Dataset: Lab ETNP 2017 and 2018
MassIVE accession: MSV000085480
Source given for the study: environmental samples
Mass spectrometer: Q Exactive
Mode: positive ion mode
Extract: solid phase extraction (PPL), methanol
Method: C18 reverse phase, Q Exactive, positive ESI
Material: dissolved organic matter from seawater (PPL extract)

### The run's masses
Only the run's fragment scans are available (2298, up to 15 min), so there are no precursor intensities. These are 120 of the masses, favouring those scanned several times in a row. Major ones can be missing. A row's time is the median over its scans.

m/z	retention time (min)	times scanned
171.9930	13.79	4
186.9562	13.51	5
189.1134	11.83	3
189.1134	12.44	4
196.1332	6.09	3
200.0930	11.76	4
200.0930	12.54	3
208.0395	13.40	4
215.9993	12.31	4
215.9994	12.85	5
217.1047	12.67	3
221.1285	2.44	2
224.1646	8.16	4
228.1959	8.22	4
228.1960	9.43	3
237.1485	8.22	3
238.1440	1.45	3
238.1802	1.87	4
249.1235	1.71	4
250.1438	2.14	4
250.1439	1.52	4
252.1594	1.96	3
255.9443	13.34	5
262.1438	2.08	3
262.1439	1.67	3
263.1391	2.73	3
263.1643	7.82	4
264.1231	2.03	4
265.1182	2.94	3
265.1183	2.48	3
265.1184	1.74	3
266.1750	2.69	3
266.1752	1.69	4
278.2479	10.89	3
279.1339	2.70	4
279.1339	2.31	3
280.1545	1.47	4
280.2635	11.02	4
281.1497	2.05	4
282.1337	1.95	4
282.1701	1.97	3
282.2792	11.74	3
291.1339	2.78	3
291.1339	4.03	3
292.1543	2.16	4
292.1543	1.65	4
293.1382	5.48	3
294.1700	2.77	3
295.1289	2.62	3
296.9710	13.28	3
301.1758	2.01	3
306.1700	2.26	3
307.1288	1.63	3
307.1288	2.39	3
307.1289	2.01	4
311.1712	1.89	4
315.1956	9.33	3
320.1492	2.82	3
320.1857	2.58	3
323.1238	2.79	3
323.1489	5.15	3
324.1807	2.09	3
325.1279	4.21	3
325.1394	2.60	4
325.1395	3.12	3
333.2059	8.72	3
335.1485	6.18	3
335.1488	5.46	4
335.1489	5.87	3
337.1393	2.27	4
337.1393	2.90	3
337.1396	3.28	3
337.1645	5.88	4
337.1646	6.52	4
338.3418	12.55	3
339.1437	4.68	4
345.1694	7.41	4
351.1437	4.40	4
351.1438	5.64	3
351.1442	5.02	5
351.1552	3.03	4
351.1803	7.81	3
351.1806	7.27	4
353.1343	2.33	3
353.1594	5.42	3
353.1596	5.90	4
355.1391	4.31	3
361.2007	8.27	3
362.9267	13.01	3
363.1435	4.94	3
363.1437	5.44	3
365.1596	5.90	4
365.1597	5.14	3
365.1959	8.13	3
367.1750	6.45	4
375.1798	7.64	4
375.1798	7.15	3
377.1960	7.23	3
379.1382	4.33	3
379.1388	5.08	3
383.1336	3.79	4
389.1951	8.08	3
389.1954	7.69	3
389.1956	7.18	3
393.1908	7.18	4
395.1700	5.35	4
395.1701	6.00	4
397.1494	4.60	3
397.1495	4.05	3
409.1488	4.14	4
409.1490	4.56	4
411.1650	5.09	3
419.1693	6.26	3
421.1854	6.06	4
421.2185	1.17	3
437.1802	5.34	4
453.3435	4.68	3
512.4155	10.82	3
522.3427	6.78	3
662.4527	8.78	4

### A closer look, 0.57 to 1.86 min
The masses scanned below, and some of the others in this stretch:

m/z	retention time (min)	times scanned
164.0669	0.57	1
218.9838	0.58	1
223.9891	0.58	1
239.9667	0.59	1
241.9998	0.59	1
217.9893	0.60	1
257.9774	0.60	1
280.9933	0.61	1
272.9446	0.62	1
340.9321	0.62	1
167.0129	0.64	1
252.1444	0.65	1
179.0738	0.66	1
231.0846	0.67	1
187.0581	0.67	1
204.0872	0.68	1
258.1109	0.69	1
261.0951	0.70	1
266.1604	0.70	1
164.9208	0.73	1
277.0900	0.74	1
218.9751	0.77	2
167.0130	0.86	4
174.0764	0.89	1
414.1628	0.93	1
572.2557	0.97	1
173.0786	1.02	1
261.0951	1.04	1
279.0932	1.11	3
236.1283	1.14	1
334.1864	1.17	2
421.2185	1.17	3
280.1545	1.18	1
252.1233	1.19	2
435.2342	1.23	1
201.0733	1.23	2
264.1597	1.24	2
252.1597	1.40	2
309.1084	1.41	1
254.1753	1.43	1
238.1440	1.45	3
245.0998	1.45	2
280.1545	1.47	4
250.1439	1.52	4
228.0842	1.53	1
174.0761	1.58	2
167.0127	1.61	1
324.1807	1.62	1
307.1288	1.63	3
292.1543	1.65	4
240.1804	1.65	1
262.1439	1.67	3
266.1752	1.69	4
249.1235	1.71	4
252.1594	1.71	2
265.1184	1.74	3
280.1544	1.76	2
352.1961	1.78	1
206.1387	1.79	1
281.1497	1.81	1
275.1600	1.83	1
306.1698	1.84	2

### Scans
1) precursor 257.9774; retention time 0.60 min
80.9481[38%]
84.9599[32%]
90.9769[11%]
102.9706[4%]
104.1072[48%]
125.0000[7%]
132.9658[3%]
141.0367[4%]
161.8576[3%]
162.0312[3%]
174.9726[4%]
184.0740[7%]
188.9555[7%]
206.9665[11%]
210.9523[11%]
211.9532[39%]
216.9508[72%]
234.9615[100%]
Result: Reads as inorganic or metal-containing ion. (p = 0.80)

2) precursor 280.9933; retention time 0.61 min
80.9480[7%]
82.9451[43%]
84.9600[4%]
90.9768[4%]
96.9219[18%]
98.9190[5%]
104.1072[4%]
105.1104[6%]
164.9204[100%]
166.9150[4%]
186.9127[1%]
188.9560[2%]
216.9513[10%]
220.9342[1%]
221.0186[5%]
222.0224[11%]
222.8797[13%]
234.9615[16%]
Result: Reads as inorganic or metal-containing ion. (p = 0.80)

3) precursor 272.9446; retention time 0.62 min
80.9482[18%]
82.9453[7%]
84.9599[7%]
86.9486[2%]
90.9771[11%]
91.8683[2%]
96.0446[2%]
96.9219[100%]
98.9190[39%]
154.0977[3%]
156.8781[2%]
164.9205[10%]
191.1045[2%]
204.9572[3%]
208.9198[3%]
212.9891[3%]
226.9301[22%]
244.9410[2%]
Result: Reads as inorganic or metal-containing ion. (p = 0.80)

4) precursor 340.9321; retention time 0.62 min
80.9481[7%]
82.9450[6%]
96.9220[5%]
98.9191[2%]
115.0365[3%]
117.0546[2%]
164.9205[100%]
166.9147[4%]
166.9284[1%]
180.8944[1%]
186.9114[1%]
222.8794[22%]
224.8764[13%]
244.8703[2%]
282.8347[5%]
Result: Reads as inorganic or metal-containing ion. (p = 0.80)

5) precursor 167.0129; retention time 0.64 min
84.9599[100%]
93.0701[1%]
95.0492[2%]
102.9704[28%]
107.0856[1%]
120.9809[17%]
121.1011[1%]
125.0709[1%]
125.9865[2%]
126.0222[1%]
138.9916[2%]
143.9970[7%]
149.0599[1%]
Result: Reads as inorganic or metal-containing ion. (p = 0.80)

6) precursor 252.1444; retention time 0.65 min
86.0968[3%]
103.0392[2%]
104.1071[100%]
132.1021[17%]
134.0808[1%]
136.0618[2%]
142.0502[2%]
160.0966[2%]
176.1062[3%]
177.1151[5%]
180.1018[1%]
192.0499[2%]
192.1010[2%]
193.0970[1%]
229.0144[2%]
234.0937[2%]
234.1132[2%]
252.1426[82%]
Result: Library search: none. Tentative formulas, best first: C10H22NO6+, score 0.67. Low-mass fragments fit 132.1021 C6H14NO2+, 104.1071 C5H14NO+.

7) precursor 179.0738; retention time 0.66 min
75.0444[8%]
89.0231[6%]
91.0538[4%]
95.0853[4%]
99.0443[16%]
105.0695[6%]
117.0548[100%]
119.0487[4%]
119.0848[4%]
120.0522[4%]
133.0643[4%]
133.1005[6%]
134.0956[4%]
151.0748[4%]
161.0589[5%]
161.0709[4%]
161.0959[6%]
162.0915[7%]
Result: Ion C7H15O3S+, likely [M]+ of C7H15O3S; structure open. (p = 0.83).
Candidates for C7H15O3S [M]+, with the chance of each: 0.40 (4-carboxy-3-hydroxybutyl)-dimethylsulfanium, C[S+](C)CCC(O)CC(=O)O | 0.03 COC(=O)C(O)CC[S+](C)C (in silico) | 0.57 not listed
Peak formulas, by exact mass: 75.0444 C3H7O2+ | 89.0231 C3H5O3+ (loss of C4H10S) | 95.0853 C7H11+ | 99.0443 C5H7O2+ | 117.0548 C5H9O3+ (loss of C2H6S)

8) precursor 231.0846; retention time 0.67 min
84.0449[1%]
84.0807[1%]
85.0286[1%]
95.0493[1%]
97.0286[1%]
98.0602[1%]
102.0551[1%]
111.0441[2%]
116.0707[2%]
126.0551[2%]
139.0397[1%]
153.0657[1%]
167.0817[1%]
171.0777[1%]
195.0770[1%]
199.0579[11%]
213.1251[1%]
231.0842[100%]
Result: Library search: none. No formula scored well. Mass differences fit CH4O to 199.0579. Low-mass fragments fit 167.0817 C8H11N2O2+, 153.0657 C7H9N2O2+, 126.0551 C6H8NO2+, 111.0441 C6H7O2+, 102.0551 C4H8NO2+, 98.0602 C5H8NO+, 97.0286 C5H5O2+, 95.0493 C6H7O+, 85.0286 C4H5O2+, 84.0807 C5H10N+, 84.0449 C4H6NO+.

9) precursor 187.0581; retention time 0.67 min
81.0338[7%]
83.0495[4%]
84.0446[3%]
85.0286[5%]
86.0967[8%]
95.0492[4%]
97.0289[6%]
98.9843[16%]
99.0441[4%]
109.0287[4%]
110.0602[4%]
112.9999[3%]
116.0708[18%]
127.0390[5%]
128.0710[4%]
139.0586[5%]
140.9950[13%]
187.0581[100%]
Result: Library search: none. No formula scored well. Low-mass fragments fit 110.0602 C6H8NO+, 84.0446 C4H6NO+.

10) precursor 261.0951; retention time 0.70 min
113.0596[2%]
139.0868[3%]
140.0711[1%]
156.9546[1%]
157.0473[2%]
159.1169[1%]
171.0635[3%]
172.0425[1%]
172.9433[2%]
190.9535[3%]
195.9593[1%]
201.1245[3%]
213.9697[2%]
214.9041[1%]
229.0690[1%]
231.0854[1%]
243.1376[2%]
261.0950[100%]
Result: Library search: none. No formula scored well. Mass differences fit CH2O to 231.0854, CH4O to 229.0690. Low-mass fragments fit 159.1169 C12H15+, 140.0711 C7H10NO2+, 139.0868 C7H11N2O+, 113.0596 C6H9O2+.

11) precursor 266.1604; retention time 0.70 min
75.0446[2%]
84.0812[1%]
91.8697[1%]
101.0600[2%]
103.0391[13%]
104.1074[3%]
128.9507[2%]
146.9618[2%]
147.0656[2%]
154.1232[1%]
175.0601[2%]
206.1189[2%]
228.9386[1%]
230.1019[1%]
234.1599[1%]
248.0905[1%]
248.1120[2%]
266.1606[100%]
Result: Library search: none. Tentative formulas, best first: C11H24NO6+, score 0.28. Mass differences fit C6H10O5 to 104.1074. Low-mass fragments fit 147.0656 C6H11O4+, 104.1074 C5H14NO+, 103.0391 C4H7O3+, 101.0600 C5H9O2+, 84.0812 C5H10N+, 75.0446 C3H7O2+.

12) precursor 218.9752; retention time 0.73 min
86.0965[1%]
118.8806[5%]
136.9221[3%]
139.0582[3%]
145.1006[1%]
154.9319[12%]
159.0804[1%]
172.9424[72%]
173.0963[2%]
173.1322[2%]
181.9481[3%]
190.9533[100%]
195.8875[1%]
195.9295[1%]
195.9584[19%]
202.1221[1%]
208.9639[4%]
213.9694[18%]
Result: Reads as inorganic or metal-containing ion. (p = 0.80)

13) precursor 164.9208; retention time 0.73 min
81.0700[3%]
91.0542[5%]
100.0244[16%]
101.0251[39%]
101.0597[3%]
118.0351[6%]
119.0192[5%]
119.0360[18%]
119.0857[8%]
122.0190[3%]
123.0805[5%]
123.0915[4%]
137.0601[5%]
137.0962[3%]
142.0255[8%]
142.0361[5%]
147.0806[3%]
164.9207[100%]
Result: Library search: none. No formula scored well.

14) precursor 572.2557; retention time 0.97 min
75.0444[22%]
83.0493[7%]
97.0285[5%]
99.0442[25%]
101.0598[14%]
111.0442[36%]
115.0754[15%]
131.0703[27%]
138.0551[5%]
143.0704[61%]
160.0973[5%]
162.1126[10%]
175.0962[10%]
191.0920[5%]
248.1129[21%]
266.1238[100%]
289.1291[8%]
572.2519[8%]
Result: Best ion formula, uncertain: C23H42NO15+. (p = 0.67).
Peak formulas, by exact mass: 75.0444 C3H7O2+ | 83.0493 C5H7O+ | 97.0285 C5H5O2+ | 99.0442 C5H7O2+ | 101.0598 C5H9O2+ | 111.0442 C6H7O2+ | 115.0754 C6H11O2+ | 131.0703 C6H11O3+ | 138.0551 C7H8NO2+ | 143.0704 C7H11O3+ | 160.0973 C7H14NO3+ | 162.1126 C7H16NO3+ | 175.0962 C8H15O4+ | 191.0920 C8H15O5+ | 248.1129 C10H18NO6+ | 266.1238 C10H20NO7+ | 289.1291 C13H21O7+ | 572.2519 precursor

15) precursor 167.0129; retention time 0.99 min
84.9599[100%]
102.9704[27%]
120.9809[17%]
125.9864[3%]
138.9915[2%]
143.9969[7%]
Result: Reads as inorganic or metal-containing ion. (p = 0.80)

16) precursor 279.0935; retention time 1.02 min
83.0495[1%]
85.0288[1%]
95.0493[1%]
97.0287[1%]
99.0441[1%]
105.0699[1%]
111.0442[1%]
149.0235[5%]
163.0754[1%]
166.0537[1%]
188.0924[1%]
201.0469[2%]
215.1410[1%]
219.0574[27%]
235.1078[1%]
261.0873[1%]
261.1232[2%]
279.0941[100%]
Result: Best ion formula, uncertain: C18H16OP+.

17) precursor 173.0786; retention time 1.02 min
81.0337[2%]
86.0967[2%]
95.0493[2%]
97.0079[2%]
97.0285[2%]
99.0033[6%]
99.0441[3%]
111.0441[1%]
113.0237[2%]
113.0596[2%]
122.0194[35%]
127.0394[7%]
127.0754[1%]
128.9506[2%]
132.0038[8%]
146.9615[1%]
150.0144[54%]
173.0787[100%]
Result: Best ion formula, uncertain: C6H14NaO4+.

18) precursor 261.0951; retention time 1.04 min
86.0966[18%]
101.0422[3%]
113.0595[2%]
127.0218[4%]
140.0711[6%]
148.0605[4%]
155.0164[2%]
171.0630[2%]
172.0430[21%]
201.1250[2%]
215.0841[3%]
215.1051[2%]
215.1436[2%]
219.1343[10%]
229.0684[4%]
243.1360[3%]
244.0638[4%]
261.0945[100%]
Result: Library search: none. No formula scored well. Mass differences fit CH4O to 229.0684. Low-mass fragments fit 140.0711 C7H10NO2+, 113.0595 C6H9O2+, 86.0966 C5H12N+.

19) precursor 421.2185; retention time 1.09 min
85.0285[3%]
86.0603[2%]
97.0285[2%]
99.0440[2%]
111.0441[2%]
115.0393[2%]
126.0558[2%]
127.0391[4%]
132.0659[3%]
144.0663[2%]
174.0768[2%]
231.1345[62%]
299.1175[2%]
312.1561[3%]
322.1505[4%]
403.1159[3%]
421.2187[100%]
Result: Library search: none. Tentative formulas, best first: C18H33N2O9+, score 0.49. Low-mass fragments fit 127.0391 C6H7O3+.

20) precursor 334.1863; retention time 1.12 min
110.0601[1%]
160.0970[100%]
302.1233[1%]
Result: Best ion formula, uncertain: C15H28NO7+. A better scan would help confirm this. (p = 0.87).
Peak formulas, by exact mass: 160.0970 C7H14NO3+

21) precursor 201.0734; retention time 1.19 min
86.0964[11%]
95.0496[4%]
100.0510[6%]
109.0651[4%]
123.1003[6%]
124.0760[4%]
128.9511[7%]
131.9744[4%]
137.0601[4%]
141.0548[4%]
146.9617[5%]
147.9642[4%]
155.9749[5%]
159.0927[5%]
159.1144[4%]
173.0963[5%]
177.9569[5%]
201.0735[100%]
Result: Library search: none. No formula scored well. Low-mass fragments fit 124.0760 C7H10NO+, 100.0510 C3H6N3O+.

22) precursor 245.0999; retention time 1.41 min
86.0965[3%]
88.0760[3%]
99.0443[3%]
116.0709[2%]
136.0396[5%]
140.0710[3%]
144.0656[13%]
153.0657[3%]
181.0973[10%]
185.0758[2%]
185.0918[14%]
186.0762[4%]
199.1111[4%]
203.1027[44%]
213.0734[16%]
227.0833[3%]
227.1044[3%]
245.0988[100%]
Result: Best ion formula, uncertain: C9H18NaO6+. A better scan would help confirm this.

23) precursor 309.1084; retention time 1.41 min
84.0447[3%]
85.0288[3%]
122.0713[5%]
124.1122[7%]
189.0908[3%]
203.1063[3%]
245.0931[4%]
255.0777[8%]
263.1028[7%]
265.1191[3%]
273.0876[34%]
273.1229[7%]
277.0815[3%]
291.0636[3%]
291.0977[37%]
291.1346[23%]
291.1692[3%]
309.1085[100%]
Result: Ion C14H17N2O6+, likely [M+H]+ of C14H16N2O6; structure open. (p = 0.79).
Peak formulas, by exact mass: 84.0447 C4H6NO+ | 85.0288 C4H5O2+ | 124.1122 C8H14N+ | 189.0908 C12H13O2+ | 203.1063 C13H15O2+ | 245.0931 C13H13N2O3+ (loss of CH2O2 + H2O) | 263.1028 C13H15N2O4+ (loss of CH2O2) | 265.1191 C13H17N2O4+ (loss of CO2) | 273.0876 C14H13N2O4+ (loss of 2 H2O) | 277.0815 C13H13N2O5+ (loss of CH4O) | 291.0977 C14H15N2O5+ (loss of H2O) | 309.1085 precursor

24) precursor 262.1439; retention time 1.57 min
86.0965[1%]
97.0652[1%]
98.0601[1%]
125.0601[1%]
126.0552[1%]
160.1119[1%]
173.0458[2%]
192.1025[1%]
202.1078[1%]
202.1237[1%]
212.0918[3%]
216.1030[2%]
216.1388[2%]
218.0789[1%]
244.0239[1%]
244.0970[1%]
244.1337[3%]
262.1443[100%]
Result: Composition C15H20NO3+; not identified further. (p = 0.98).
Peak formulas, by exact mass: 86.0965 C5H12N+ | 97.0652 C6H9O+ | 98.0601 C5H8NO+ | 125.0601 C7H9O2+ | 126.0552 C6H8NO2+ | 160.1119 C11H14N+ | 192.1025 C11H14NO2+ (loss of C4H6O) | 202.1237 C13H16NO+ (loss of C2H4O2) | 216.1030 C13H14NO2+ (loss of C2H6O) | 216.1388 C14H18NO+ (loss of CH2O2) | 244.1337 C15H18NO2+ (loss of H2O) | 262.1443 precursor

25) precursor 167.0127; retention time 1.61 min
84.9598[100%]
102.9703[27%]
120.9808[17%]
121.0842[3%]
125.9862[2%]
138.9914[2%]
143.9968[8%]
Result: Reads as inorganic or metal-containing ion. (p = 0.80)

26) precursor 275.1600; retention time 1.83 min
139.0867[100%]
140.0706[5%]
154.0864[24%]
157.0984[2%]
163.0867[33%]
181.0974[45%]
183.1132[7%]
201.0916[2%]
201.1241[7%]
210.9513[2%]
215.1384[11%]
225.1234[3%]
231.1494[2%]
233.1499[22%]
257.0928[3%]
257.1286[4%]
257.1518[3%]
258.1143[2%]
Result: Composition C12H23N2O5+; not identified further. (p = 0.95).
Peak formulas, by exact mass: 139.0867 C7H11N2O+ | 140.0706 C7H10NO2+ | 154.0864 C8H12NO2+ | 163.0867 C9H11N2O+ | 181.0974 C9H13N2O2+ | 183.1132 C9H15N2O2+ (loss of C3H8O3) | 201.1241 C9H17N2O3+ (loss of C3H6O2) | 215.1384 C10H19N2O3+ (loss of C2H4O2) | 233.1499 C10H21N2O4+ (loss of C2H2O)

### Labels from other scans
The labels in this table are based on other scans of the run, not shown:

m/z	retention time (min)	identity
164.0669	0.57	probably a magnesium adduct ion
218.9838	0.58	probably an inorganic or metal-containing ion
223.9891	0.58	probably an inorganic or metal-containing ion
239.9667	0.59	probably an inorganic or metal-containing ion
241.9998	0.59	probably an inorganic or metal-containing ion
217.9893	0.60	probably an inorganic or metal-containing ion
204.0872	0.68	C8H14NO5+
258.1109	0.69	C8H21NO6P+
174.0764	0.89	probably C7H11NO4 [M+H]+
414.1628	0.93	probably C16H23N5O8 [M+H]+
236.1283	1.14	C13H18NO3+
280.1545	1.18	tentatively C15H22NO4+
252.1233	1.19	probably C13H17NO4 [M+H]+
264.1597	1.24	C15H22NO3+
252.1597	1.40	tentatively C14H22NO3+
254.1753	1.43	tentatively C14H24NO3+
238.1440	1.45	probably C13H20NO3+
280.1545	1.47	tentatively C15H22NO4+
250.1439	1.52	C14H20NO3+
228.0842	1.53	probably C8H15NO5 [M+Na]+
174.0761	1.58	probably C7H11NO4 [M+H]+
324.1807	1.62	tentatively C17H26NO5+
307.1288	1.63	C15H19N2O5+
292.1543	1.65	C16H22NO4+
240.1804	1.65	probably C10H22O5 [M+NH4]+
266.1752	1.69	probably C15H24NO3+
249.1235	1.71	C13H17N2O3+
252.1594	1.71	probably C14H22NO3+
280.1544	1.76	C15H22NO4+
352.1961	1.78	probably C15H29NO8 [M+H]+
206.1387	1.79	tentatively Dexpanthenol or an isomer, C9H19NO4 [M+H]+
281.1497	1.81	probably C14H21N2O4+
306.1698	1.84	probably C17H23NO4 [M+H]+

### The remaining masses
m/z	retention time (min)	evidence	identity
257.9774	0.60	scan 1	probably an inorganic or metal-containing ion
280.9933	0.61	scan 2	probably an inorganic or metal-containing ion
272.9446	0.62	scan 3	probably an inorganic or metal-containing ion
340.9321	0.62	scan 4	probably an inorganic or metal-containing ion
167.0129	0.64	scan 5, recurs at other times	probably an inorganic or metal-containing ion (perhaps background, or a peak's tail)
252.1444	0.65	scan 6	unknown
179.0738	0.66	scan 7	probably C7H15O3S [M]+
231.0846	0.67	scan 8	unknown
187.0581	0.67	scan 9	unknown
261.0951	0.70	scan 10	unknown
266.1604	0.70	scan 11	unknown
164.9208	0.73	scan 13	unknown
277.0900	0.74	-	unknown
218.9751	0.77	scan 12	probably an inorganic or metal-containing ion
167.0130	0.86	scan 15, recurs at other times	probably an inorganic or metal-containing ion (perhaps background, or a peak's tail)
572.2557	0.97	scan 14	tentatively C23H42NO15+
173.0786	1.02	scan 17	tentatively C6H14NaO4+
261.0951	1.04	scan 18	unknown
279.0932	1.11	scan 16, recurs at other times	tentatively C18H16OP+ (perhaps background, or a peak's tail)
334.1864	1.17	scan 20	tentatively C15H28NO7+
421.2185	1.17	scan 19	unknown
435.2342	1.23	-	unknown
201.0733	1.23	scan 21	unknown
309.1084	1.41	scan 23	probably C14H16N2O6 [M+H]+
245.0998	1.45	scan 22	tentatively C9H18NaO6+
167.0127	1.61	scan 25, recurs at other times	probably an inorganic or metal-containing ion (perhaps background, or a peak's tail)
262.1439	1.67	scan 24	C15H20NO3+
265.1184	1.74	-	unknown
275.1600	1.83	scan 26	C12H23N2O5+